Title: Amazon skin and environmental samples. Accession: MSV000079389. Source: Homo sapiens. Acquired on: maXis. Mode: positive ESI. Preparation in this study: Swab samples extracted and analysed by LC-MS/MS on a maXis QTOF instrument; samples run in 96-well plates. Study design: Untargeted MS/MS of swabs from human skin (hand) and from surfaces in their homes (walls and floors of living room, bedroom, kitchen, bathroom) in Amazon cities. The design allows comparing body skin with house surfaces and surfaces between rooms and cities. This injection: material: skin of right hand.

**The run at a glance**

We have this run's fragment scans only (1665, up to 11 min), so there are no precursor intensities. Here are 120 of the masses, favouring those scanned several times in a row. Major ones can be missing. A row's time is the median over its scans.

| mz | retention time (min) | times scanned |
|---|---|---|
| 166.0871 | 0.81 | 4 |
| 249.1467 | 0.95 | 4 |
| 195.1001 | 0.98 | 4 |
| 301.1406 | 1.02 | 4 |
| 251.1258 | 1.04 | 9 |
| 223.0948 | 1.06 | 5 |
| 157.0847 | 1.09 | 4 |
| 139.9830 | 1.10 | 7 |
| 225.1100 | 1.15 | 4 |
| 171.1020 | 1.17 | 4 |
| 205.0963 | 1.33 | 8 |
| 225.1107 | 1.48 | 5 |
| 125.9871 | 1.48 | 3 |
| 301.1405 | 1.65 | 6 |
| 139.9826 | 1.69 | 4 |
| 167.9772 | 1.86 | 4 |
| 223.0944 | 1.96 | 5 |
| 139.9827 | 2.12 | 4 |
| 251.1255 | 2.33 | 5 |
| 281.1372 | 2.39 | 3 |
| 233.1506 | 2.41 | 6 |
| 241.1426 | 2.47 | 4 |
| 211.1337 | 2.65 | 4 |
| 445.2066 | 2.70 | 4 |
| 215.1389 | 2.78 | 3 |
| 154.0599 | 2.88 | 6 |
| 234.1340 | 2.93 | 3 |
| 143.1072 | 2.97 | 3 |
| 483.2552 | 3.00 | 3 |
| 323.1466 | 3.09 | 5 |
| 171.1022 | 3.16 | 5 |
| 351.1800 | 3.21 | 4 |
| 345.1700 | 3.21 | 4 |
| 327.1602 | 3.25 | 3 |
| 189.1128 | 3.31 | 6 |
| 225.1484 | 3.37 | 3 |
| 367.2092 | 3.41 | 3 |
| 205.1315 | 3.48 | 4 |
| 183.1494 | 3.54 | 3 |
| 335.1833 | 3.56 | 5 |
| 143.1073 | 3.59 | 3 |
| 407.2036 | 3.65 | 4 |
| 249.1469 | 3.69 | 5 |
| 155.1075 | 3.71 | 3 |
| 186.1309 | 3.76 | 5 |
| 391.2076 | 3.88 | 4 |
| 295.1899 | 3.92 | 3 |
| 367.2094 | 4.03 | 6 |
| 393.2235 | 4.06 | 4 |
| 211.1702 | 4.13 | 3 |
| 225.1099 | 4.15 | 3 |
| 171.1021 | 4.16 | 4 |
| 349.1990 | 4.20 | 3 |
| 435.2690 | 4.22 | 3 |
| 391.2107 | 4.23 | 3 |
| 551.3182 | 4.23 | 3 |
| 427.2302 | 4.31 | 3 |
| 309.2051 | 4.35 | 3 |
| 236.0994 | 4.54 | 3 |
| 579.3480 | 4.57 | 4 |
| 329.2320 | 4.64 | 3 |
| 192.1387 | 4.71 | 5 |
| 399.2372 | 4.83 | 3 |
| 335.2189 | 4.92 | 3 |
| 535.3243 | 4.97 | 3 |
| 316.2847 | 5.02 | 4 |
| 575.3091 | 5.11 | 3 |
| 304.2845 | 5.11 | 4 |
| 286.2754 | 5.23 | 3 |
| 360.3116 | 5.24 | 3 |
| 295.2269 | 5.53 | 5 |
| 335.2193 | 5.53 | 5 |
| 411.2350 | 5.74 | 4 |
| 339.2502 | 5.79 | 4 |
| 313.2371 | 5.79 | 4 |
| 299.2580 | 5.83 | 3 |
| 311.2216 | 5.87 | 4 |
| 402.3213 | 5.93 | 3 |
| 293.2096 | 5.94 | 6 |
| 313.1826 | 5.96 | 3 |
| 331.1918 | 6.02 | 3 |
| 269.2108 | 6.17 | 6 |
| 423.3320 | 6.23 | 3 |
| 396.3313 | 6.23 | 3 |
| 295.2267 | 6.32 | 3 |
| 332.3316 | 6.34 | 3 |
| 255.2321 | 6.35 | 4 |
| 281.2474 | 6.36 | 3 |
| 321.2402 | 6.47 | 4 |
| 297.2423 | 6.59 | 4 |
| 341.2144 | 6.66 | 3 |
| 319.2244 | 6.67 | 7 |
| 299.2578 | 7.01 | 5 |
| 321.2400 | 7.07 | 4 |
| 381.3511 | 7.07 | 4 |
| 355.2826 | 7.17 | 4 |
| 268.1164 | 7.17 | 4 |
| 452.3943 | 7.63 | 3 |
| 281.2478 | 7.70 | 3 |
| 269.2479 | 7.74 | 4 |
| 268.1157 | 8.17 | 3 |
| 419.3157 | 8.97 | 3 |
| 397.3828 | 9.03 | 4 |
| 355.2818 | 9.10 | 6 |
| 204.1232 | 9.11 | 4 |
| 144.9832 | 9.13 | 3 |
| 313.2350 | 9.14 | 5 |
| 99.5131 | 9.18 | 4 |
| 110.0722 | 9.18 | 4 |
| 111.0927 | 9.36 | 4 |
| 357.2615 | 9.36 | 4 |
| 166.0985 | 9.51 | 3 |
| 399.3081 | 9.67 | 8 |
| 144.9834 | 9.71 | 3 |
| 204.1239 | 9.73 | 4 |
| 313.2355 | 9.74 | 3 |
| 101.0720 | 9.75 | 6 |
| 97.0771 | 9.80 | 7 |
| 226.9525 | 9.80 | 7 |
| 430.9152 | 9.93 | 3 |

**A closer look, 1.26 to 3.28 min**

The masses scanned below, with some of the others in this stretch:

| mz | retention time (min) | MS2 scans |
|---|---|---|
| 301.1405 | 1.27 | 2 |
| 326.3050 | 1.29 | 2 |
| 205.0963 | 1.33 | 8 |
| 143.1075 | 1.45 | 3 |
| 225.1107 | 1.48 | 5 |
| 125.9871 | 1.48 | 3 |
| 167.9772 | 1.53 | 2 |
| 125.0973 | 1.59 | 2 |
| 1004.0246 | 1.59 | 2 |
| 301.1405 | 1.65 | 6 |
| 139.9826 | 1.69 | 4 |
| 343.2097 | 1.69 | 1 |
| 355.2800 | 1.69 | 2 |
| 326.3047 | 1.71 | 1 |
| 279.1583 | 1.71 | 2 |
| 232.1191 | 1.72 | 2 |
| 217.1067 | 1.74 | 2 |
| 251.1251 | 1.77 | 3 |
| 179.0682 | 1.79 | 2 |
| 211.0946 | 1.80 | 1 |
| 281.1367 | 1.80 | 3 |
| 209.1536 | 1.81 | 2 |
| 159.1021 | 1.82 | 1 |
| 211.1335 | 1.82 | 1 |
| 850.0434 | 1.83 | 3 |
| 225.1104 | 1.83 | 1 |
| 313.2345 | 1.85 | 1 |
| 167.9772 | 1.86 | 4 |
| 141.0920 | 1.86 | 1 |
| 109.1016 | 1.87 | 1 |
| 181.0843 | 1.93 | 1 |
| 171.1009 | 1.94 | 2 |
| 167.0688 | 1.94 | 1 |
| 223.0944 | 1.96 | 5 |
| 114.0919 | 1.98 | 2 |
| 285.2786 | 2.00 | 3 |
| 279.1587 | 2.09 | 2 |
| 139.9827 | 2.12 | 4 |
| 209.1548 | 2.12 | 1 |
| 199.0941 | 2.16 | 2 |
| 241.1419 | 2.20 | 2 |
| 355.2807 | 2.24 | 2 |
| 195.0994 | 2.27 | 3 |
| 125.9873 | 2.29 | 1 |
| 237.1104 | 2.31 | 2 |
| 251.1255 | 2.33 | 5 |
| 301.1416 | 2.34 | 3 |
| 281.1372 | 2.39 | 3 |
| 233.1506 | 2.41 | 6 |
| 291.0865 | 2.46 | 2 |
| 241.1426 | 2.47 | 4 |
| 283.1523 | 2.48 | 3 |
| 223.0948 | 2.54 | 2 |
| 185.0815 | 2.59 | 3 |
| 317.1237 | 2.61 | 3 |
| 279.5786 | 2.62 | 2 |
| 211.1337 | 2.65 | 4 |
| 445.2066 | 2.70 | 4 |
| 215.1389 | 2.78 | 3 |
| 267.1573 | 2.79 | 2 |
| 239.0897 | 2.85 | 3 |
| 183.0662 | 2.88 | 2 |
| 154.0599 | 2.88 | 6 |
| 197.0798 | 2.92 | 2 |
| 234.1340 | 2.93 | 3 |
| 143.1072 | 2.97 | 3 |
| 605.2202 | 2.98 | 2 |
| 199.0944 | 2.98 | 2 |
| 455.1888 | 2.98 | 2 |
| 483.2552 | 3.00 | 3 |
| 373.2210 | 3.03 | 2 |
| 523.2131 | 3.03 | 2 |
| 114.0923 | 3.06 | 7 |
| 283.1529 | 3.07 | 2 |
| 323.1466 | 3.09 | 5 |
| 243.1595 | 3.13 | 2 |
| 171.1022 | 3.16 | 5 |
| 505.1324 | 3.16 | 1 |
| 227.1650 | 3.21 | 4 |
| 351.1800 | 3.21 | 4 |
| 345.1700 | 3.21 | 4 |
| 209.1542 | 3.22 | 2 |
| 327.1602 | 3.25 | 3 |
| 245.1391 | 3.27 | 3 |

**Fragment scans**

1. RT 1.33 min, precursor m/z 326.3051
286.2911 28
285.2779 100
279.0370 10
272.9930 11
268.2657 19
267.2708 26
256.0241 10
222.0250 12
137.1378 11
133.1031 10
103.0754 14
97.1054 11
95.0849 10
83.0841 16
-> Composition C20H40NO2+; not identified further.

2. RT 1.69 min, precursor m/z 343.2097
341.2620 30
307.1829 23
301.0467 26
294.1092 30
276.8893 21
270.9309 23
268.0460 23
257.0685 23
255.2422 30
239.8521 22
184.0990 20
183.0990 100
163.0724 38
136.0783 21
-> Ion formula probably C16H32NaO6+. Much of the strong signal is not assigned to this ion.

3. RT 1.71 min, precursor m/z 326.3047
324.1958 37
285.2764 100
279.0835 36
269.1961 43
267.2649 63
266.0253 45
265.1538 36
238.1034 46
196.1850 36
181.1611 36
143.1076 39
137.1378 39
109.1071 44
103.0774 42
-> Ion formula probably C20H40NO2+. Much of the strong signal is not assigned to this ion.

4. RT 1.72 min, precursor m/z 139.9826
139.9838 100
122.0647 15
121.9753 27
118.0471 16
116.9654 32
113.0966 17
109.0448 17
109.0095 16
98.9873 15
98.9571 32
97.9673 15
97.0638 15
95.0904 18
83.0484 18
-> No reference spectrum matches. No confident formula.

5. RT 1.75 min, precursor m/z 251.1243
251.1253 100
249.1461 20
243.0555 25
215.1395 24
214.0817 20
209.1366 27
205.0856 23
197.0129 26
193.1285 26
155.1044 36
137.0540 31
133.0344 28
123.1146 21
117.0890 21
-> Ion formula probably C12H20NaO4+. This scan alone may not settle the call. Much of the strong signal is not assigned to this ion.

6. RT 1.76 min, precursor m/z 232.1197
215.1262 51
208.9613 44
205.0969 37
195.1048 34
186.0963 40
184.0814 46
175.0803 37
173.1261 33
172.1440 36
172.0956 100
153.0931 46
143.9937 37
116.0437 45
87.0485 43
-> Ion formula probably C10H18NO5+. This scan alone may not settle the call. Much of the strong signal is not assigned to this ion.

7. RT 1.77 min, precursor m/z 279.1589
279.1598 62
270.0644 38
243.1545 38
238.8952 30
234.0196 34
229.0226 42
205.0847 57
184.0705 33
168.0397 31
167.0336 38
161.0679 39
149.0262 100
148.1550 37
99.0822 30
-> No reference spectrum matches. No confident formula. By mass alone: 148.1550 C5H18N5+.

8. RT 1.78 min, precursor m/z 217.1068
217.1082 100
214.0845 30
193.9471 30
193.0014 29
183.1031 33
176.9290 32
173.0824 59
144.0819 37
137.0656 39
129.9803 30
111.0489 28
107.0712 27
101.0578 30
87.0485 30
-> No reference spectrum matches. No confident formula. By mass alone: 107.0712 C4H11O3+.

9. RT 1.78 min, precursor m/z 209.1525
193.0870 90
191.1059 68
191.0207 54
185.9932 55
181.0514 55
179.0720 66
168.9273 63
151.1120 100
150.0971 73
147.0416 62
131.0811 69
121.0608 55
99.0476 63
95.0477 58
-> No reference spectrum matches. No confident formula.

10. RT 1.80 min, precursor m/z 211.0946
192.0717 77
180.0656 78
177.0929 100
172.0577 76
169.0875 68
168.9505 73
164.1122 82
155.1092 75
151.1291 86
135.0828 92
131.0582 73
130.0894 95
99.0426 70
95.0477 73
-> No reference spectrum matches. No confident formula.

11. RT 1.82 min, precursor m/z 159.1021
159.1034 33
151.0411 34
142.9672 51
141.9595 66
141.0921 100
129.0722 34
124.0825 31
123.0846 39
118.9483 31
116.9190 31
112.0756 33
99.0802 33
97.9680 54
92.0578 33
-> Composition C8H15O3+; not identified further. Much of the strong signal is not assigned to this ion.

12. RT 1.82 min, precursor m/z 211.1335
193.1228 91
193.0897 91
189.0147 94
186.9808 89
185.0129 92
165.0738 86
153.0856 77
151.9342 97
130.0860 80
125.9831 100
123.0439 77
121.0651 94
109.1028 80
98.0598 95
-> Ion formula probably C12H19O3+. Much of the strong signal is not assigned to this ion.

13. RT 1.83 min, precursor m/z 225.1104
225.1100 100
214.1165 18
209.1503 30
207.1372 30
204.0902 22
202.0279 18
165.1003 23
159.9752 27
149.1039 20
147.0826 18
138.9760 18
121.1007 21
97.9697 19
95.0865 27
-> Ion formula probably C10H18NaO4+. This scan alone may not settle the call. Much of the strong signal is not assigned to this ion.

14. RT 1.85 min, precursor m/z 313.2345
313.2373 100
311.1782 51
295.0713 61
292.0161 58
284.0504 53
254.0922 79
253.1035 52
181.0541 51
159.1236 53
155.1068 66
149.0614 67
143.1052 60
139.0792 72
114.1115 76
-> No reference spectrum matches. No confident formula. By mass alone: 159.1236 C6H15N4O+.

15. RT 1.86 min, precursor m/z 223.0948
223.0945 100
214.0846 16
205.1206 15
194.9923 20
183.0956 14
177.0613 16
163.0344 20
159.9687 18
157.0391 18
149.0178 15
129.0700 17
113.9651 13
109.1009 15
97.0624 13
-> Ion formula probably C10H16NaO4+. This scan alone may not settle the call. Much of the strong signal is not assigned to this ion.

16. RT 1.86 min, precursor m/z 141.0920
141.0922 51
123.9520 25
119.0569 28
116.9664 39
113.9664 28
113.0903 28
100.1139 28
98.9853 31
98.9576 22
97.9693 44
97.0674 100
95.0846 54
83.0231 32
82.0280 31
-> Composition C8H13O2+; not identified further. This scan alone may not settle the call. Much of the strong signal is not assigned to this ion.

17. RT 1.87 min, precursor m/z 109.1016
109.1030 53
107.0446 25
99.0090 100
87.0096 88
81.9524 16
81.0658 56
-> Ion formula probably C8H13+. Possibly formed in the source. Much of the strong signal is not assigned to this ion.

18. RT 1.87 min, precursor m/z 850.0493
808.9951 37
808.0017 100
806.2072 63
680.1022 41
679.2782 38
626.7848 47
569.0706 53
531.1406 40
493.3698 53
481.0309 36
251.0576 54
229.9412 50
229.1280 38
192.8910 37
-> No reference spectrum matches. No confident formula. Precursor loses C3H6 to 808.0017.

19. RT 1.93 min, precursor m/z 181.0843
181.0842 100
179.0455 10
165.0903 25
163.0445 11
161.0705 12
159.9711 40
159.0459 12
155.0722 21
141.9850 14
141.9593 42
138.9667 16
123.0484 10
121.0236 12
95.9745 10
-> Composition C8H14NaO3+; not identified further. This ion alone may not settle the call. Much of the strong signal is not assigned to this ion.

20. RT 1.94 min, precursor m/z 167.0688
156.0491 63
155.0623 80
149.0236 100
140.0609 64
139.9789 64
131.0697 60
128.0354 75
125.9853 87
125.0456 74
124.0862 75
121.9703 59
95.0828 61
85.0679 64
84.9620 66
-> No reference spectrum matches. No confident formula.

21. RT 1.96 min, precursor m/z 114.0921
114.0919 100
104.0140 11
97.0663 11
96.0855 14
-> Composition C6H12NO+; not identified further.

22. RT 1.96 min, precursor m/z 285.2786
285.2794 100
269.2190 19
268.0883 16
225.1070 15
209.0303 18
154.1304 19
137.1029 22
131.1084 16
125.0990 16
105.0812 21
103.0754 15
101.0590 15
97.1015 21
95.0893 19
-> Ion formula probably C18H37O2+. Much of the strong signal is not assigned to this ion.

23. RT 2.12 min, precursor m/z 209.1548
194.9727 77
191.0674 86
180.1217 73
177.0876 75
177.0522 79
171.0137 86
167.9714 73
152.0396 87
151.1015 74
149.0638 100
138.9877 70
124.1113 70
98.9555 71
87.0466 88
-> Ion formula probably C13H21O2+. This scan alone may not settle the call. Much of the strong signal is not assigned to this ion.

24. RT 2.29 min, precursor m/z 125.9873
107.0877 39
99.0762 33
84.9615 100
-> Ion formula probably C3H6Cl2N+. Confidence 0.72.
Peak assignments: 84.9615: CH3Cl2+ (C2H3N lost)

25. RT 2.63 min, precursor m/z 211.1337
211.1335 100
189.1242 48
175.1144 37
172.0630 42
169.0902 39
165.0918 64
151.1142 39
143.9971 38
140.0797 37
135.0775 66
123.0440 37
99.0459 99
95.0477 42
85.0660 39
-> Ion formula probably C12H19O3+. Much of the strong signal is not assigned to this ion.

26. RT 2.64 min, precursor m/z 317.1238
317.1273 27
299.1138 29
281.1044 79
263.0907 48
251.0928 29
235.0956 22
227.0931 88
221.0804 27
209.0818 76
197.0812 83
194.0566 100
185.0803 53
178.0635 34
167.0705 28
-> Composition C14H21O8+; not identified further. Possibly formed in the source. Confidence 1.00.
Peak assignments: 167.0705: C9H11O3+; 178.0635: C10H10O3+•; 185.0803: C9H13O4+; 194.0566: C10H10O4+•; 197.0812: C10H13O4+; 209.0818: C11H13O4+; 221.0804: C12H13O4+; 235.0956: C13H15O4+; 251.0928: C13H15O5+; 263.0907: C14H15O5+ (3 H2O lost); 299.1138: C14H19O7+ (H2O lost)

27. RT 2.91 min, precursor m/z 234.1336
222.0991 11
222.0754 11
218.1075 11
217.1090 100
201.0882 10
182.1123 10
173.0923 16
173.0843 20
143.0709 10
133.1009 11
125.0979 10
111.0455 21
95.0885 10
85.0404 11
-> Composition C10H20NO5+; not identified further.

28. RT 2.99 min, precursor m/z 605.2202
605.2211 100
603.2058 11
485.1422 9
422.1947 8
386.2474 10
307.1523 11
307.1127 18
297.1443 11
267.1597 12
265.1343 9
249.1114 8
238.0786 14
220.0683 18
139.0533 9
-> Composition C28H38NaO13+; not identified further. This scan alone may not settle the call.

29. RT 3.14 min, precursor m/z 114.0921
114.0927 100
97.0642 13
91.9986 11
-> Composition C6H12NO+; not identified further. Confidence 0.95.
Peak assignments: 97.0642: C6H9O+ (NH3 lost); 114.0927: C6H12NO+ (precursor)

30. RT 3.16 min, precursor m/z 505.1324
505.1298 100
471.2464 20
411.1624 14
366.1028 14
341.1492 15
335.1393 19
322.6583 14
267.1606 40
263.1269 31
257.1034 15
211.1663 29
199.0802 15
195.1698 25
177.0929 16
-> Composition C22H26NaO12+; not identified further. This ion alone may not settle the call.

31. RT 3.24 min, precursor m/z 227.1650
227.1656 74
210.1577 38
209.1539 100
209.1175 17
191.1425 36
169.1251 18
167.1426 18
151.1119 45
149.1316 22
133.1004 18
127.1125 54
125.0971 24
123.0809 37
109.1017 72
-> Composition C13H23O3+; not identified further. Confidence 1.00.
Peak assignments: 109.1017: C8H13+; 123.0809: C8H11O+; 125.0971: C8H13O+; 127.1125: C8H15O+; 133.1004: C10H13+; 149.1316: C11H17+ (C2H6O3 lost); 151.1119: C10H15O+ (C3H8O2 lost); 167.1426: C11H19O+ (C2H4O2 lost); 191.1425: C13H19O+ (2 H2O lost); 209.1539: C13H21O2+ (H2O lost); 227.1656: C13H23O3+ (precursor)

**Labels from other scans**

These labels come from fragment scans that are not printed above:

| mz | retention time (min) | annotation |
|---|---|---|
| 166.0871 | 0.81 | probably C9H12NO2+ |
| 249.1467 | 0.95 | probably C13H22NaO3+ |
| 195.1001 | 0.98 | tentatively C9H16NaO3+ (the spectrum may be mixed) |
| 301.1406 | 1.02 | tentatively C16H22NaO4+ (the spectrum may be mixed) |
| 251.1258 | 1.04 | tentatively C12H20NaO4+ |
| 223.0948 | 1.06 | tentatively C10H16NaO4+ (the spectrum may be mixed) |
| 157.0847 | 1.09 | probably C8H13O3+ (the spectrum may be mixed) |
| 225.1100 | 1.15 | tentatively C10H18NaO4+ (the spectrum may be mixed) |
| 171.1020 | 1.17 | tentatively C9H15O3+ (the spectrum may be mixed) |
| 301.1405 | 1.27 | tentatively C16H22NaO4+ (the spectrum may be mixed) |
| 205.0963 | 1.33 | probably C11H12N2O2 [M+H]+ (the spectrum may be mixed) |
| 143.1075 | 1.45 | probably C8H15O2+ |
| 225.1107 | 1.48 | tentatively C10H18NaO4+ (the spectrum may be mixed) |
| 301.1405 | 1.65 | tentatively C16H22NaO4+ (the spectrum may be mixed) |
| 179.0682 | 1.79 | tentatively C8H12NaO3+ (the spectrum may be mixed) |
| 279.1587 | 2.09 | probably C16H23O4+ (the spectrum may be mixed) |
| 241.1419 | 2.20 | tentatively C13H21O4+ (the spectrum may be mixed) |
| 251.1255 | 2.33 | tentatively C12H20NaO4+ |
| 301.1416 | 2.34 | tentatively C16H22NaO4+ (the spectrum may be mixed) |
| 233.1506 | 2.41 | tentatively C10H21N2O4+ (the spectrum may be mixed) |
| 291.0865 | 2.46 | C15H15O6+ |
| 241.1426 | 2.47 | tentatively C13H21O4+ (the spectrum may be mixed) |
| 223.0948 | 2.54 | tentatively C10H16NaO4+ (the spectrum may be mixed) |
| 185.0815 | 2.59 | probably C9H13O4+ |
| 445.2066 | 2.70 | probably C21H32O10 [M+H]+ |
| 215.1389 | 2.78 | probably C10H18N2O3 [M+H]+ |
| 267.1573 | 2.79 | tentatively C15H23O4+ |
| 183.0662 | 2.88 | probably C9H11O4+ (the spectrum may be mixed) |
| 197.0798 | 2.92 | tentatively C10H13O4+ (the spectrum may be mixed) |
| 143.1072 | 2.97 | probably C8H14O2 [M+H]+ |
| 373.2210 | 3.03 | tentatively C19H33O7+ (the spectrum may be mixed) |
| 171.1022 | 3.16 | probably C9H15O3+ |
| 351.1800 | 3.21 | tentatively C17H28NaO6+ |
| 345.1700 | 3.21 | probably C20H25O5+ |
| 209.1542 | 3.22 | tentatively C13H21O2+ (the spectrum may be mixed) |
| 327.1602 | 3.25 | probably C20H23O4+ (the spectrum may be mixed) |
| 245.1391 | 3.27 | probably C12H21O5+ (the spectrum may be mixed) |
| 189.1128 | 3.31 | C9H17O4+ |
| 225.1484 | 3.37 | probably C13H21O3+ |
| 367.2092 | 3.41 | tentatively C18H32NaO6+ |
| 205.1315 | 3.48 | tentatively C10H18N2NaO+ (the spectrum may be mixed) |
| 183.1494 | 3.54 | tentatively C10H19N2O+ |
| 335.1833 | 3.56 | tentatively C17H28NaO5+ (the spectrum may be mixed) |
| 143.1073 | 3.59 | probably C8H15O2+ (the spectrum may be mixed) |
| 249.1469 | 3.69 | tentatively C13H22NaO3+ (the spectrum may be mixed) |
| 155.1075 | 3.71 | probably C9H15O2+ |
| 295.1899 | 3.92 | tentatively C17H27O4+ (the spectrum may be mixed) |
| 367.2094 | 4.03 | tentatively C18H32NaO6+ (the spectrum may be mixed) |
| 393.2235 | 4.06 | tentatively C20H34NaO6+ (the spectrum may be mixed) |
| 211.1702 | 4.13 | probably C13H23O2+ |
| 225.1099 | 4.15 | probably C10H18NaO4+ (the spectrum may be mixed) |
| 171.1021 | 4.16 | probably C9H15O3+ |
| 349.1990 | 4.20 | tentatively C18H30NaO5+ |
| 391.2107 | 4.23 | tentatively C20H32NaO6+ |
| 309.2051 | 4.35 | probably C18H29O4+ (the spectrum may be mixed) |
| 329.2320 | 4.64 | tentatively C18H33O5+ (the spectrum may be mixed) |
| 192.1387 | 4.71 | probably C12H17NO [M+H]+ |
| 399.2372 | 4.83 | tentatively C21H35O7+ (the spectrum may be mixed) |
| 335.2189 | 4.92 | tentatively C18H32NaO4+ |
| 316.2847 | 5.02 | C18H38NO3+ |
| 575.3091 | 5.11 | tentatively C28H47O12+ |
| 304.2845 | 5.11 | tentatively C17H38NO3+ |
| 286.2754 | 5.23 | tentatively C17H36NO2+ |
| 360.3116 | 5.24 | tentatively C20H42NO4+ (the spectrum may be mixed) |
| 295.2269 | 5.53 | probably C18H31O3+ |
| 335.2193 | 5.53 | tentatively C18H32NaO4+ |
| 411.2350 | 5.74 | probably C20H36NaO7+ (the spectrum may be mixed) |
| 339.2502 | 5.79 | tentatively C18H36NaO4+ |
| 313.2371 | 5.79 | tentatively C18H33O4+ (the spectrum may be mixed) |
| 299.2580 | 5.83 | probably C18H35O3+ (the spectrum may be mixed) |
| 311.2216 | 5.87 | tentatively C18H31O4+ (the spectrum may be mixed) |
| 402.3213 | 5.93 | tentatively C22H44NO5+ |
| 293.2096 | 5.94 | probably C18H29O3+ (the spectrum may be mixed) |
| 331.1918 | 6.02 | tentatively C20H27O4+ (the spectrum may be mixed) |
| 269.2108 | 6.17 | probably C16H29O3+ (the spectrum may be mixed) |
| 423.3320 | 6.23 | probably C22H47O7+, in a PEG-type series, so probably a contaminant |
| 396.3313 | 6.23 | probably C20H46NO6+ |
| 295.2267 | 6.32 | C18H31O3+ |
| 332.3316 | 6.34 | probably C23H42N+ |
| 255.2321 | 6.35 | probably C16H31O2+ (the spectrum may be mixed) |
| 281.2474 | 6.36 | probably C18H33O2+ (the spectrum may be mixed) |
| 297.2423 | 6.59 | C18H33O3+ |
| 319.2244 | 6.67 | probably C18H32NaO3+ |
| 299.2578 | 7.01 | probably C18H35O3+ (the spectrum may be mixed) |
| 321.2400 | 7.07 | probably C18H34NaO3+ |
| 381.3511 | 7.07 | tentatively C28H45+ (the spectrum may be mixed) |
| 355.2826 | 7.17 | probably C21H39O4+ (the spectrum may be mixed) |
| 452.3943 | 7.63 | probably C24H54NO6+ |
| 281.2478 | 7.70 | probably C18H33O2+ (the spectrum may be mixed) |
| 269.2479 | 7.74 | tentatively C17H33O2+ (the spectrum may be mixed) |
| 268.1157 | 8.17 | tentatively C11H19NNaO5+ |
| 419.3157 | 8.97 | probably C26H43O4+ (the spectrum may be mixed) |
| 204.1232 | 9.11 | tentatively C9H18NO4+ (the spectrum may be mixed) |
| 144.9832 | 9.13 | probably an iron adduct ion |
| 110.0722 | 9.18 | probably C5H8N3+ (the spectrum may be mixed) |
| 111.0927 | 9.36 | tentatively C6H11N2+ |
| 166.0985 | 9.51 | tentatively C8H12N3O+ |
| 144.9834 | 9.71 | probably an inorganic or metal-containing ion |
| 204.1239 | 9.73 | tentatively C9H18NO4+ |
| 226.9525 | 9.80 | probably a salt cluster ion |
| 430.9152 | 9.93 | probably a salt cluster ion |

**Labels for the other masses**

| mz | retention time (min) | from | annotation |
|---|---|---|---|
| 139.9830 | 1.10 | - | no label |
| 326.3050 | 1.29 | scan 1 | probably C20H40NO2+ |
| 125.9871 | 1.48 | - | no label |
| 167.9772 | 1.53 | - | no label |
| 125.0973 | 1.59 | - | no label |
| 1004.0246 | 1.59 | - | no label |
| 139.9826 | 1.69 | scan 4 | no label |
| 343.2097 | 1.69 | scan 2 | tentatively C16H32NaO6+ (the spectrum may be mixed) |
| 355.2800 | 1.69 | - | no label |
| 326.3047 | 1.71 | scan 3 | tentatively C20H40NO2+ (the spectrum may be mixed) |
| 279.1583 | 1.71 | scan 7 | no label |
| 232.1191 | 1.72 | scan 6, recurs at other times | tentatively C10H18NO5+ (the spectrum may be mixed) (perhaps background, or a peak's tail) |
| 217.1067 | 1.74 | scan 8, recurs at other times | no label (perhaps background, or a peak's tail) |
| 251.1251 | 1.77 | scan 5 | tentatively C12H20NaO4+ (the spectrum may be mixed) |
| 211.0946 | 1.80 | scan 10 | no label |
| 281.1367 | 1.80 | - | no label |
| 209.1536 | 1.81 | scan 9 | no label |
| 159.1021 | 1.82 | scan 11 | probably C8H15O3+ (the spectrum may be mixed) |
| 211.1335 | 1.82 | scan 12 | tentatively C12H19O3+ (the spectrum may be mixed) |
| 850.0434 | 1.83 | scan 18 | no label |
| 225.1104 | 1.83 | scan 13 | tentatively C10H18NaO4+ (the spectrum may be mixed) |
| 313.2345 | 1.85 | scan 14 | no label |
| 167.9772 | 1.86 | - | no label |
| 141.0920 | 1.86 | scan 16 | probably C8H13O2+ (the spectrum may be mixed) |
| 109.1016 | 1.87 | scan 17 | tentatively C8H13+ (the spectrum may be mixed) |
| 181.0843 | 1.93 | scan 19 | probably C8H14NaO3+ (the spectrum may be mixed) |
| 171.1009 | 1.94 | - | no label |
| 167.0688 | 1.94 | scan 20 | no label |
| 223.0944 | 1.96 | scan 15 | tentatively C10H16NaO4+ (the spectrum may be mixed) |
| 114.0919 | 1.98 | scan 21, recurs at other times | probably C6H12NO+ (perhaps background, or a peak's tail) |
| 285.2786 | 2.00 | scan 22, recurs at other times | tentatively C18H37O2+ (the spectrum may be mixed) (perhaps background, or a peak's tail) |
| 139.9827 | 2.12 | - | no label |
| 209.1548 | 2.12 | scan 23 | tentatively C13H21O2+ (the spectrum may be mixed) |
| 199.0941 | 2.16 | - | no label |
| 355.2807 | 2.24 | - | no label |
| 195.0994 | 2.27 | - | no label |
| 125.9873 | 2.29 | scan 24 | tentatively C3H6Cl2N+ |
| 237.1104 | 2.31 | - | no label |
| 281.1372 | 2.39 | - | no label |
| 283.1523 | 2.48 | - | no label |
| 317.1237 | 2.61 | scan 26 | C14H21O8+ |
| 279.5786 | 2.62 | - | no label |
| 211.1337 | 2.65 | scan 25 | tentatively C12H19O3+ (the spectrum may be mixed) |
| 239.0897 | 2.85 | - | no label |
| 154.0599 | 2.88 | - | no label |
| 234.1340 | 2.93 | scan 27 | probably C10H20NO5+ |
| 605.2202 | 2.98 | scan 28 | probably C28H38NaO13+ |
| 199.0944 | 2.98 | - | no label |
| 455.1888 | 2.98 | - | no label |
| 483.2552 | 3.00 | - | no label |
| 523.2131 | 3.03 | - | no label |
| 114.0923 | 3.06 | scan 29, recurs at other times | C6H12NO+ (perhaps background, or a peak's tail) |
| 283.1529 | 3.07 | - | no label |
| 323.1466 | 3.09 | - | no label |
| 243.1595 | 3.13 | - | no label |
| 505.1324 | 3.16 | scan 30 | probably C22H26NaO12+ |
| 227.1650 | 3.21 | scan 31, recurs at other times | C13H23O3+ (perhaps background, or a peak's tail) |
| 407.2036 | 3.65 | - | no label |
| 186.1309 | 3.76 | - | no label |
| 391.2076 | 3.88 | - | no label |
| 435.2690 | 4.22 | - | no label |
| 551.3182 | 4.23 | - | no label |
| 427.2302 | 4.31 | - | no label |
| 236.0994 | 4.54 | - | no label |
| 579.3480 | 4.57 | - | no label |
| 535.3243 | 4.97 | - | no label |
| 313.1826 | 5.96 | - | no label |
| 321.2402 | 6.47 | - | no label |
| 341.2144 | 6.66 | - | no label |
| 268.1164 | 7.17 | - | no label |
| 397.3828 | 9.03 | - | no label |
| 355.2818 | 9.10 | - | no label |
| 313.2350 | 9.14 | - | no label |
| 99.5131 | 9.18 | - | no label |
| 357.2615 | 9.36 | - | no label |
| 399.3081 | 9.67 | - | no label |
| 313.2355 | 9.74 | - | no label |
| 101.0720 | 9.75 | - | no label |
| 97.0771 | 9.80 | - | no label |